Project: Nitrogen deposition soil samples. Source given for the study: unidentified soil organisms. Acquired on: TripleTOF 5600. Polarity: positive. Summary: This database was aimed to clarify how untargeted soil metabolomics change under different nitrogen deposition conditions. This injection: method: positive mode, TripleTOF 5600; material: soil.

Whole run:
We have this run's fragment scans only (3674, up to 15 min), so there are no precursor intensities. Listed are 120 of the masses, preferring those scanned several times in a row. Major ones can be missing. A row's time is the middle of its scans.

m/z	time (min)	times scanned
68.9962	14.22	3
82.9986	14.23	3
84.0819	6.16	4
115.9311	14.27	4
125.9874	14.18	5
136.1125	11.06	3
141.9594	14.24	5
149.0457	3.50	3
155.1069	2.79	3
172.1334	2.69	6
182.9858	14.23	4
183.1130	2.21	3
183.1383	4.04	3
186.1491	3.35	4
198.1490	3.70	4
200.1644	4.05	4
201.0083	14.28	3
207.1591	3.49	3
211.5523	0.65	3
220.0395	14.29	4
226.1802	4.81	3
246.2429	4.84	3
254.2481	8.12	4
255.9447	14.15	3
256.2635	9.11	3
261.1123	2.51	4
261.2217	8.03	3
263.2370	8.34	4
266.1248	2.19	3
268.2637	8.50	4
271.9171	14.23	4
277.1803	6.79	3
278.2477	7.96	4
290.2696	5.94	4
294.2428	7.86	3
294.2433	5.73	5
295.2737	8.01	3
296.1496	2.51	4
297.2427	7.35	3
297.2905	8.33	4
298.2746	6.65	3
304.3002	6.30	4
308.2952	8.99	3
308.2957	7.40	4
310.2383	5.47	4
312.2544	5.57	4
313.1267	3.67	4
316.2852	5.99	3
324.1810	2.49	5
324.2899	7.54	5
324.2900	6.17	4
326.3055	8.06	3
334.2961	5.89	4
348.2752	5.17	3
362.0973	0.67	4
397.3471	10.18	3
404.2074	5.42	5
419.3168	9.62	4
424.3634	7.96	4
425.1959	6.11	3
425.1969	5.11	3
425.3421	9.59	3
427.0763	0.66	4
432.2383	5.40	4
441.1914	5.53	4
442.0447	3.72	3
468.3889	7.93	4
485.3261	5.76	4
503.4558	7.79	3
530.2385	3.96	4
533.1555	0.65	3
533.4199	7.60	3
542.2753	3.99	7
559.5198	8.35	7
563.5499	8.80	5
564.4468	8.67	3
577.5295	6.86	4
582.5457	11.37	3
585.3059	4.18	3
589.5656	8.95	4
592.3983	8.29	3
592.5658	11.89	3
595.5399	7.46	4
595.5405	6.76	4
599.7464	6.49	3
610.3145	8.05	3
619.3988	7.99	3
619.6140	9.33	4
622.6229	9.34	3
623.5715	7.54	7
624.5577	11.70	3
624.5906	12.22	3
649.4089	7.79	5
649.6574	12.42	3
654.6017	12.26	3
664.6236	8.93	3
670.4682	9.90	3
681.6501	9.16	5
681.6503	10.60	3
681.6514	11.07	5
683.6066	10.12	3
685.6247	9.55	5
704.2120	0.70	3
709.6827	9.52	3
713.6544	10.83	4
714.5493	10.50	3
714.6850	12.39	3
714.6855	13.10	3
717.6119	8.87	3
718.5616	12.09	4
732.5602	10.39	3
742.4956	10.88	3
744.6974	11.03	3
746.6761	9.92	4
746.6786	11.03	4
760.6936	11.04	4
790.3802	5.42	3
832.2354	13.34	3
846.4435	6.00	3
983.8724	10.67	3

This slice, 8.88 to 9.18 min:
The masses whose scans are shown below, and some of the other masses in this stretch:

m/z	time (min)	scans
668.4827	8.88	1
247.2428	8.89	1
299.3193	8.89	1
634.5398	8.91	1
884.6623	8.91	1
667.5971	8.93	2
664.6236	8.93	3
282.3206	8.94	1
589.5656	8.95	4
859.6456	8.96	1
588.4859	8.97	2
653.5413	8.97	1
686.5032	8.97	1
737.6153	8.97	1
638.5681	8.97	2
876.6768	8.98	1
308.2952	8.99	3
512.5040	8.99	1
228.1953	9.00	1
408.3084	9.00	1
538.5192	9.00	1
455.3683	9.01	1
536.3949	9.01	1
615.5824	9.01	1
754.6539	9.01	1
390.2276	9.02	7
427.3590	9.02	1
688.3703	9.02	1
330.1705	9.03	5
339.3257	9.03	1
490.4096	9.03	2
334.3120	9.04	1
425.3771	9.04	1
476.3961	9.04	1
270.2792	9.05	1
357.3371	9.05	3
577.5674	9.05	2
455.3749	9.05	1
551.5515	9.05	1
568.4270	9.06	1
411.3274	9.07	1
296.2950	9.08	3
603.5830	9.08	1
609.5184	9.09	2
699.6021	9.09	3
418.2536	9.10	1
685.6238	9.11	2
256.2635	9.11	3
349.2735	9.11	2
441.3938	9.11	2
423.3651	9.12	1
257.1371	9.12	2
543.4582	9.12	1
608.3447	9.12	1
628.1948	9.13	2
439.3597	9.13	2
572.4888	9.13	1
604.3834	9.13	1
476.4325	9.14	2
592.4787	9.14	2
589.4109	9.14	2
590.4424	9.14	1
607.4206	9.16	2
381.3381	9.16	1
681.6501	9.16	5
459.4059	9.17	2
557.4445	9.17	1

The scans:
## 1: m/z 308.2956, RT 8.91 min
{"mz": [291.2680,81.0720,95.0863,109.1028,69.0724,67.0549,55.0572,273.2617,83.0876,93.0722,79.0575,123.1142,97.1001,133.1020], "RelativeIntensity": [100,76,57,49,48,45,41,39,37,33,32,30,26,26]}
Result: Ion formula C20H38NO+; adduct and structure open. A better scan would help confirm this. (p = 0.98).
Assigned peaks: 67.0549: C5H7+; 95.0863: C7H11+; 97.1001: C7H13+; 109.1028: C8H13+; 133.1020: C10H13+; 291.2680: C20H35O+

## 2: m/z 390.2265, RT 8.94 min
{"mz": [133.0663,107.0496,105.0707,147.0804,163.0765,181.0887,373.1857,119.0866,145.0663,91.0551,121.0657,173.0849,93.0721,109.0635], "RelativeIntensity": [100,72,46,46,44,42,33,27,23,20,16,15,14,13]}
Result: Ion formula C22H32NO5+; adduct and structure open. (p = 0.99).
Assigned peaks: 91.0551: C7H7+; 105.0707: C8H9+; 107.0496: C7H7O+; 119.0866: C9H11+; 121.0657: C8H9O+; 133.0663: C9H9O+; 145.0663: C10H9O+; 147.0804: C10H11O+; 163.0765: C10H11O2+

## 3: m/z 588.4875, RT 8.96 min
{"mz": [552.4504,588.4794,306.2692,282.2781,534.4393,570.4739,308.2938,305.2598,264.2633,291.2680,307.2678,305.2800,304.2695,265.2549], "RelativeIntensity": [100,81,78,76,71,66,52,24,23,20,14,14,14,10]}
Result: C33H66NO7+; most likely C33H65NO7 as [M+H]+. No structure assigned. A better scan would help confirm this. (p = 0.92).
Assigned peaks: 265.2549: C18H33O+; 282.2781: C18H36NO+; 291.2680: C20H35O+; 308.2938: C20H38NO+; 534.4393: C29H60NO7+; 570.4739: C33H64NO6+; 588.4794: C33H66NO7+ precursor

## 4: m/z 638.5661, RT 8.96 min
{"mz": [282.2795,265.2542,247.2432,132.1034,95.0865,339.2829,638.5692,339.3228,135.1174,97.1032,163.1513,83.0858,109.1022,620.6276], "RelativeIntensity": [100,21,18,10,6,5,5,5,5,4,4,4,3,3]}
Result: C39H76NO5+; most likely C39H75NO5 as [M+H]+. No structure assigned. (p = 0.70). Class: Glycerolipids.
Assigned peaks: 95.0865: C7H11+; 132.1034: C6H14NO2+; 135.1174: C10H15+; 247.2432: C18H31+; 265.2542: C18H33O+; 282.2795: C18H36NO+; 638.5692: C39H76NO5+ precursor

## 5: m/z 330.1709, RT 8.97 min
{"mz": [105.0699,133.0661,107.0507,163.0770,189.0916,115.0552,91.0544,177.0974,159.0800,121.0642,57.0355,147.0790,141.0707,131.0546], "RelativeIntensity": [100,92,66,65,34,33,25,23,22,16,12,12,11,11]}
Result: Tentatively c1cc(OCC2CO2)ccc1Cc1ccc(OCC2CO2)cc1 or a related isomer (C19H20O4, [M+NH4]+). (p = 0.54).
Chance of each structure for C19H20O4 [M+NH4]+: c1cc(OCC2CO2)ccc1Cc1ccc(OCC2CO2)cc1 (0.29); c1ccc(OCC2CO2)c(Cc2ccccc2OCC2CO2)c1 (0.12); c1ccc(OCC2CO2)c(Cc2ccc(OCC3CO3)cc2)c1 (0.07); other (0.52)
Assigned peaks: 91.0544: C7H7+; 105.0699: C8H9+; 107.0507: C7H7O+; 115.0552: C9H7+; 121.0642: C8H9O+; 133.0661: C9H9O+; 141.0707: C11H9+; 159.0800: C11H11O+; 163.0770: C10H11O2+; 189.0916: C12H13O2+

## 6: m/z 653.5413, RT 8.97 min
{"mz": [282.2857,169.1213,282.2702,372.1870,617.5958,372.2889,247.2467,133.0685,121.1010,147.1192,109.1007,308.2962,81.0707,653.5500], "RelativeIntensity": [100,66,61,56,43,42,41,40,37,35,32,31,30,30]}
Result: Fragments with one fitting formula: 81.0707 C6H9+. No formula scored well. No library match.

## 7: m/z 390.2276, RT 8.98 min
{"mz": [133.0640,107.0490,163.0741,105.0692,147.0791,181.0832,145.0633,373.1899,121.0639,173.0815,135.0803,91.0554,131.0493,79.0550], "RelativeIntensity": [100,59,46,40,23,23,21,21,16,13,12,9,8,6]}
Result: Ion formula C22H32NO5+; adduct and structure open. (p = 0.99).
Assigned peaks: 79.0550: C6H7+; 91.0554: C7H7+; 105.0692: C8H9+; 107.0490: C7H7O+; 121.0639: C8H9O+; 131.0493: C9H7O+; 133.0640: C9H9O+; 135.0803: C9H11O+; 173.0815: C8H13O4+

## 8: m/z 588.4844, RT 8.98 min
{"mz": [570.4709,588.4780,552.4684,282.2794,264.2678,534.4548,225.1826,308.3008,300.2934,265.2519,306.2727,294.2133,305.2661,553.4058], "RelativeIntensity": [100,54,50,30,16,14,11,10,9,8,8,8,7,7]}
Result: Mass differences fit H2O to 570.4709, 3 H2O to 534.4548. No formula scored well. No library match.

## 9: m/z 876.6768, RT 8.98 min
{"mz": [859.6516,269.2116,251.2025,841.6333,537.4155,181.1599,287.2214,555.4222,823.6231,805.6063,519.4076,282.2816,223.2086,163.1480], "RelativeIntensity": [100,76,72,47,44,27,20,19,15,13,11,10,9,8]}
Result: Ion formula probably C48H94NO12+. (p = 0.69).
Assigned peaks: 163.1480: C12H19+; 181.1599: C12H21O+; 251.2025: C16H27O2+; 269.2116: C16H29O3+; 282.2816: C18H36NO+; 287.2214: C16H31O4+; 555.4222: C32H59O7+; 805.6063: C44H85O12+; 859.6516: C48H91O12+

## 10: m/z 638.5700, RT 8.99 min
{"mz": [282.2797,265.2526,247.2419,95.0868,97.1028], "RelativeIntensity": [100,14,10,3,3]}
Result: Ion formula C39H76NO5+; adduct and structure open. (p = 0.99).
Assigned peaks: 247.2419: C18H31+; 265.2526: C18H33O+; 282.2797: C18H36NO+

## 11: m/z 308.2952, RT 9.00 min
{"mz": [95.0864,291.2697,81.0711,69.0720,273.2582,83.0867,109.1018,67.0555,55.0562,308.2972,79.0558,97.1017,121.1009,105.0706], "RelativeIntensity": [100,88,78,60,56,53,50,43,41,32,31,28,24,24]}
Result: C20H38NO+; most likely C20H37NO as [M+H]+. No structure assigned. (p = 0.86).
Assigned peaks: 67.0555: C5H7+; 79.0558: C6H7+; 81.0711: C6H9+; 83.0867: C6H11+; 95.0864: C7H11+; 97.1017: C7H13+; 105.0706: C8H9+; 109.1018: C8H13+; 121.1009: C9H13+; 273.2582: C20H33+; 291.2697: C20H35O+; 308.2972: C20H38NO+ precursor

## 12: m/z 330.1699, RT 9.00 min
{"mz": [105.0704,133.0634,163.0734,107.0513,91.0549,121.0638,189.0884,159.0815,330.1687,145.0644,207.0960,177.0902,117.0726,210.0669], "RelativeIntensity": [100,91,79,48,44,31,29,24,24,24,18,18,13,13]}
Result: Ion formula C19H24NO4+; adduct and structure open. Another ion of the same compound would help confirm this.

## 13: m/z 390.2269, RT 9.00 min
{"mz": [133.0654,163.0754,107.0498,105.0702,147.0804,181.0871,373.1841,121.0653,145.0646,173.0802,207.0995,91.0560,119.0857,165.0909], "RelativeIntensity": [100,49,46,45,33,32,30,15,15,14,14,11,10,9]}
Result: Ion formula C22H32NO5+; adduct and structure open. (p = 0.99).
Assigned peaks: 91.0560: C7H7+; 105.0702: C8H9+; 107.0498: C7H7O+; 119.0857: C9H11+; 121.0653: C8H9O+; 133.0654: C9H9O+; 145.0646: C10H9O+; 147.0804: C10H11O+; 163.0754: C10H11O2+; 165.0909: C10H13O2+; 173.0802: C8H13O4+; 181.0871: C10H13O3+

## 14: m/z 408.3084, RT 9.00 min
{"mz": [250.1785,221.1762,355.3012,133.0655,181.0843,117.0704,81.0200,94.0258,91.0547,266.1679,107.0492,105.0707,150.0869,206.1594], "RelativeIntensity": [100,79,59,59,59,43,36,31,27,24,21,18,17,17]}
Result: Fragments with one fitting formula: 117.0704 C9H9+, 105.0707 C8H9+, 91.0547 C7H7+. No formula scored well. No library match.

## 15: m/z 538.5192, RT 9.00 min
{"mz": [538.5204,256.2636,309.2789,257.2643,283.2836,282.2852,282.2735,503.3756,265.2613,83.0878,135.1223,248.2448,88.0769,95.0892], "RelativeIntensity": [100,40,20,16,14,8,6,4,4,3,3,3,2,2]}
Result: A weak lead: Cer 34:1;O2, C34H67NO3, [M+H]+. (p = 0.66).
Assigned peaks: 88.0769: C4H10NO+; 256.2636: C16H34NO+; 309.2789: C20H37O2+; 538.5204: C34H68NO3+ precursor

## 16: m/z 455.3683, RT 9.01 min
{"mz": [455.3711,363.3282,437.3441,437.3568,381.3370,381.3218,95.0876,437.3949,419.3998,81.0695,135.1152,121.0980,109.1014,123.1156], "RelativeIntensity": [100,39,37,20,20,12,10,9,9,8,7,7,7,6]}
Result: Mass differences fit H2O to 437.3568. No formula scored well. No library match.

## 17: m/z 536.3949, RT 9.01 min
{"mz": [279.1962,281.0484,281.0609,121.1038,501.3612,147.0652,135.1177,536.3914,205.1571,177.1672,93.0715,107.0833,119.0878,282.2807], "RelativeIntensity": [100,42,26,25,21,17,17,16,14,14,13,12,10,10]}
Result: Ion formula probably C31H54NO6+. (p = 0.60).
Assigned peaks: 93.0715: C7H9+; 135.1177: C10H15+; 147.0652: C6H11O4+; 279.1962: C17H27O3+; 282.2807: C18H36NO+; 501.3612: C31H49O5+; 536.3914: C31H54NO6+ precursor

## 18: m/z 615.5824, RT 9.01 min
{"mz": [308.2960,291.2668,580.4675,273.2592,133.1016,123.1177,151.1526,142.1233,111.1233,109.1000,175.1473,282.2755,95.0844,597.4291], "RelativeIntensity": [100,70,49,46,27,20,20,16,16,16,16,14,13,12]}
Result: Appears at about the same time as scan 11, and together they fit one molecule, C20H37NO, as [M+H]+ there and [2M+H]+ here. A weak lead: FA 20:2 amide, C20H37NO, [2M+H]+. Another ion of the same compound would help confirm this. (p = 0.76).
Assigned peaks: 95.0844: C7H11+; 109.1000: C8H13+; 123.1177: C9H15+; 133.1016: C10H13+; 142.1233: C8H16NO+; 175.1473: C13H19+; 273.2592: C20H33+; 291.2668: C20H35O+; 308.2960: C20H38NO+

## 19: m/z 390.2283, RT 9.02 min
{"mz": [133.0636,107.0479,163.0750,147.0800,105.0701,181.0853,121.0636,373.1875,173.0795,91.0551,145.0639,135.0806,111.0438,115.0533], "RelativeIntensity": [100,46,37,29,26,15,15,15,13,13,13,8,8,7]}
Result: Ion formula C22H32NO5+; adduct and structure open. (p = 0.99).
Assigned peaks: 91.0551: C7H7+; 105.0701: C8H9+; 107.0479: C7H7O+; 111.0438: C6H7O2+; 115.0533: C9H7+; 121.0636: C8H9O+; 133.0636: C9H9O+; 135.0806: C9H11O+; 145.0639: C10H9O+; 147.0800: C10H11O+; 163.0750: C10H11O2+; 181.0853: C10H13O3+

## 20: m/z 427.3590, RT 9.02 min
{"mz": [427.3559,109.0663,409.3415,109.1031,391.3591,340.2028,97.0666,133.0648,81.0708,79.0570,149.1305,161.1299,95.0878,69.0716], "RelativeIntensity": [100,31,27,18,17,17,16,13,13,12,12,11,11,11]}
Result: Ion formula probably C29H47O2+.

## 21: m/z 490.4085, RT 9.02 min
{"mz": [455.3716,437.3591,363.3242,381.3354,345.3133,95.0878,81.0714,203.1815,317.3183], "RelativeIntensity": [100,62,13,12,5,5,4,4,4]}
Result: A weak lead: MG 24:1;O2, C27H52O6, [M+NH4]+. (p = 0.54).
Assigned peaks: 81.0714: C6H9+; 203.1815: C15H23+; 345.3133: C24H41O+; 363.3242: C24H43O2+; 381.3354: C24H45O3+; 455.3716: C27H51O5+

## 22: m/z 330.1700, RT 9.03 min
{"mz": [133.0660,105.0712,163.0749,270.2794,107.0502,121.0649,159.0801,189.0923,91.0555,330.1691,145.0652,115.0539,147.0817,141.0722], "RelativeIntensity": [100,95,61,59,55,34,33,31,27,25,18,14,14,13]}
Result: Ion formula C19H24NO4+; adduct and structure open. (p = 1.00). Class: Benzene and substituted derivatives.
Assigned peaks: 91.0555: C7H7+; 105.0712: C8H9+; 107.0502: C7H7O+; 115.0539: C9H7+; 121.0649: C8H9O+; 133.0660: C9H9O+; 145.0652: C10H9O+; 147.0817: C10H11O+; 159.0801: C11H11O+; 163.0749: C10H11O2+; 189.0923: C12H13O2+; 330.1691: C19H24NO4+ precursor

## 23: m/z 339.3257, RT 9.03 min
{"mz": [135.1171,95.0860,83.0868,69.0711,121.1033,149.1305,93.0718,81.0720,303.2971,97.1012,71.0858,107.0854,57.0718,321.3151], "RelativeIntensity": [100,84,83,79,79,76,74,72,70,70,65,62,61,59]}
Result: C22H43O2+; most likely C22H44O3 as [M+H-H2O]+. No structure assigned. (p = 0.81).
Assigned peaks: 69.0711: C5H9+; 71.0858: C5H11+; 83.0868: C6H11+; 95.0860: C7H11+; 97.1012: C7H13+; 107.0854: C8H11+; 135.1171: C10H15+; 321.3151: C22H41O+

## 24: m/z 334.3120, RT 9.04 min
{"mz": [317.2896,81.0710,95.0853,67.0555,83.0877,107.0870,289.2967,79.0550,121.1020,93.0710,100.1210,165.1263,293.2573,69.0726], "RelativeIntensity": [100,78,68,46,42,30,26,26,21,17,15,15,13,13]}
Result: Ion formula C22H40NO+; adduct and structure open. (p = 1.00).
Assigned peaks: 67.0555: C5H7+; 79.0550: C6H7+; 81.0710: C6H9+; 93.0710: C7H9+; 95.0853: C7H11+; 107.0870: C8H11+; 121.1020: C9H13+; 165.1263: C11H17O+

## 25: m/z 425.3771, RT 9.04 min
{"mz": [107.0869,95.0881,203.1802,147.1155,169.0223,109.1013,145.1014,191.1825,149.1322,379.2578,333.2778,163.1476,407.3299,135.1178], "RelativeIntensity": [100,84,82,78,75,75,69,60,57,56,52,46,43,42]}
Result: Ion formula C30H49O+; adduct and structure open.

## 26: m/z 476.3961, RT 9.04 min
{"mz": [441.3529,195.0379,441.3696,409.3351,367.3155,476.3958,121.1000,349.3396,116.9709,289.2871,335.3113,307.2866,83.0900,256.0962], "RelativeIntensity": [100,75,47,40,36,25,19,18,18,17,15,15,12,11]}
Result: No formula scored well. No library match.

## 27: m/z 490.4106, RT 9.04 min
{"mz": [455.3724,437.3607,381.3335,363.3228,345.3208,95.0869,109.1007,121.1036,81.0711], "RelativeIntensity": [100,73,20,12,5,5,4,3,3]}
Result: A weak lead: MG 24:1;O2, C27H52O6, [M+NH4]+. (p = 0.54).
Assigned peaks: 95.0869: C7H11+; 109.1007: C8H13+; 437.3607: C27H49O4+; 455.3724: C27H51O5+

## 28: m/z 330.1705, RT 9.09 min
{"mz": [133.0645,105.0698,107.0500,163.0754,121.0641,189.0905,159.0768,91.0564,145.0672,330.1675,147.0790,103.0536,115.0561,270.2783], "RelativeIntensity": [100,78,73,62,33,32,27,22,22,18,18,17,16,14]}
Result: Ion formula C19H24NO4+; adduct and structure open. (p = 1.00). Class: Benzene and substituted derivatives.
Assigned peaks: 103.0536: C8H7+; 105.0698: C8H9+; 107.0500: C7H7O+; 115.0561: C9H7+; 121.0641: C8H9O+; 133.0645: C9H9O+; 163.0754: C10H11O2+; 189.0905: C12H13O2+; 330.1675: C19H24NO4+ precursor

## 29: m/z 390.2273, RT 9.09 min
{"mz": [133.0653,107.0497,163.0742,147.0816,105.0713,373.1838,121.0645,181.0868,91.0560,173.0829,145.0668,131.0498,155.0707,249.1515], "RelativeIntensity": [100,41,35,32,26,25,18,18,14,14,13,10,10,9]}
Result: Ion formula C22H32NO5+; adduct and structure open. (p = 0.99).
Assigned peaks: 91.0560: C7H7+; 105.0713: C8H9+; 107.0497: C7H7O+; 121.0645: C8H9O+; 131.0498: C9H7O+; 133.0653: C9H9O+; 147.0816: C10H11O+; 155.0707: C8H11O3+; 163.0742: C10H11O2+; 173.0829: C8H13O4+; 181.0868: C10H13O3+; 249.1515: C15H21O3+

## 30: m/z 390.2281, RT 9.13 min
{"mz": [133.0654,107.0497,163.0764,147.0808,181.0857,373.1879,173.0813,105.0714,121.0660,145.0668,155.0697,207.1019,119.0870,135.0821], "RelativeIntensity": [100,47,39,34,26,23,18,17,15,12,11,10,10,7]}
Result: Ion formula C22H32NO5+; adduct and structure open. (p = 0.99).
Assigned peaks: 105.0714: C8H9+; 107.0497: C7H7O+; 119.0870: C9H11+; 121.0660: C8H9O+; 133.0654: C9H9O+; 135.0821: C9H11O+; 147.0808: C10H11O+; 155.0697: C8H11O3+; 163.0764: C10H11O2+; 173.0813: C8H13O4+; 181.0857: C10H13O3+; 207.1019: C12H15O3+

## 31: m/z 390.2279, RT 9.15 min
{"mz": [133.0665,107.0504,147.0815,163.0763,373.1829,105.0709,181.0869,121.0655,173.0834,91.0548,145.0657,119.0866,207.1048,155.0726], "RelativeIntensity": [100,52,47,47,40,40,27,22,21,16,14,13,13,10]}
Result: Ion formula C22H32NO5+; adduct and structure open. (p = 0.99).
Assigned peaks: 91.0548: C7H7+; 105.0709: C8H9+; 107.0504: C7H7O+; 119.0866: C9H11+; 121.0655: C8H9O+; 133.0665: C9H9O+; 145.0657: C10H9O+; 147.0815: C10H11O+; 163.0763: C10H11O2+; 181.0869: C10H13O3+

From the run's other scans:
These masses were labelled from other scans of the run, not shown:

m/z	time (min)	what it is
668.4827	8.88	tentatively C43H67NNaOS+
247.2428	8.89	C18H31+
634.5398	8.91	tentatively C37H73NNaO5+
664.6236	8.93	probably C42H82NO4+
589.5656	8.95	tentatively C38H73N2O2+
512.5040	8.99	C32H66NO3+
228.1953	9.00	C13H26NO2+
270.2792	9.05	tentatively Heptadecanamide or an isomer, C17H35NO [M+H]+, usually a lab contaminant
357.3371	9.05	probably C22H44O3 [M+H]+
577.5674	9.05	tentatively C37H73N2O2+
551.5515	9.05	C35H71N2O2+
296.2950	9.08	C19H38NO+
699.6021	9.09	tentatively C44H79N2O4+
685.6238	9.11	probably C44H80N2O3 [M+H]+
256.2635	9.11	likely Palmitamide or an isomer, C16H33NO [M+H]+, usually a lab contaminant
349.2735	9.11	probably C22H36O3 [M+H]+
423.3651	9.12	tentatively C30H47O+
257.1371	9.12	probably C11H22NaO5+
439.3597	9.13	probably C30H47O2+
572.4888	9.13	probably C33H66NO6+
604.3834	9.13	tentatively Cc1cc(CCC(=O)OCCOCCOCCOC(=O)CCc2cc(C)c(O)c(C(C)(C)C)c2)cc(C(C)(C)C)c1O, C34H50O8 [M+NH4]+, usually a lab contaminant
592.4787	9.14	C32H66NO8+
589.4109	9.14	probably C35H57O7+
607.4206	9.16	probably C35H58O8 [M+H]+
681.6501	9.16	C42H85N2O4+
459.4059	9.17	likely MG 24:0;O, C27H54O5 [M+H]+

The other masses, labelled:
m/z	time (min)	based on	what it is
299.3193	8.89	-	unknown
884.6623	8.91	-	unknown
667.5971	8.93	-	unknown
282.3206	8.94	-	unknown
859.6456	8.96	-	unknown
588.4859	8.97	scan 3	probably C33H65NO7 [M+H]+
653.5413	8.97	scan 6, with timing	probably [2M+K]+ of the molecule that gives 615.5824 (tentatively FA 20:2 amide), usually a lab contaminant
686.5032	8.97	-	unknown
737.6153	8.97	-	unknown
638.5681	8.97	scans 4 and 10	probably C39H75NO5 [M+H]+
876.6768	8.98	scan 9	tentatively C48H94NO12+
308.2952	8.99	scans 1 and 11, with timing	probably [M+H]+ of the molecule that gives 615.5824 (tentatively FA 20:2 amide), usually a lab contaminant
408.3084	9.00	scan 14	unknown
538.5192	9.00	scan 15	tentatively Cer 34:1;O2, C34H67NO3 [M+H]+
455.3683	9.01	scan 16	unknown
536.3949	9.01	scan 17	tentatively C31H54NO6+
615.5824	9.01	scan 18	tentatively FA 20:2 amide, C20H37NO [2M+H]+, usually a lab contaminant
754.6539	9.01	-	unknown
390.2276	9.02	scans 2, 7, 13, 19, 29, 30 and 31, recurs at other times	C22H32NO5+ (perhaps background, or a peak's tail)
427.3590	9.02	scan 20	tentatively C29H47O2+
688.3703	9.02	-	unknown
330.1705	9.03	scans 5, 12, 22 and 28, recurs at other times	tentatively c1cc(OCC2CO2)ccc1Cc1ccc(OCC2CO2)cc1 or an isomer, C19H20O4 [M+NH4]+, usually a lab contaminant (perhaps background, or a peak's tail)
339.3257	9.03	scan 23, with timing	probably [M+H-H2O]+ of the molecule that gives 357.3371 (C22H44O3)
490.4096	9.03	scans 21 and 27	tentatively MG 24:1;O2, C27H52O6 [M+NH4]+
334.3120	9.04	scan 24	C22H40NO+
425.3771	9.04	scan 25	probably C30H49O+
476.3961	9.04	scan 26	unknown
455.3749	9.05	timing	probably [M+H-H2O]+ of the molecule that gives 490.4096 (tentatively MG 24:1;O2)
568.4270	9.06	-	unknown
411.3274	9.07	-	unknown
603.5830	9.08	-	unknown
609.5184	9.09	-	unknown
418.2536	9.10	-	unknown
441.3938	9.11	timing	probably [M+H-H2O]+ of the molecule that gives 459.4059 (likely MG 24:0;O)
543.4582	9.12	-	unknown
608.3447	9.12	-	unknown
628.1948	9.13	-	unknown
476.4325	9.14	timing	probably [M+NH4]+ of the molecule that gives 459.4059 (likely MG 24:0;O)
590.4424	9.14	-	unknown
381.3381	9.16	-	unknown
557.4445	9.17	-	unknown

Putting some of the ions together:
- At 9.01 min, 3 masses probably come from one molecule, tentatively FA 20:2 amide (C20H37NO), usually a lab contaminant: 615.5824 [2M+H]+, 308.2952 [M+H]+ and 653.5413 [2M+K]+.
- At 9.03 min, 2 masses probably come from one molecule, tentatively MG 24:1;O2 (C27H52O6): 490.4096 [M+NH4]+ and 455.3749 [M+H-H2O]+.
- At 9.05 min, 2 masses probably come from one molecule, C22H44O3: 357.3371 [M+H]+ and 339.3257 [M+H-H2O]+.
- At 9.17 min, 3 masses probably come from one molecule, likely MG 24:0;O (C27H54O5): 459.4059 [M+H]+, 476.4325 [M+NH4]+ and 441.3938 [M+H-H2O]+.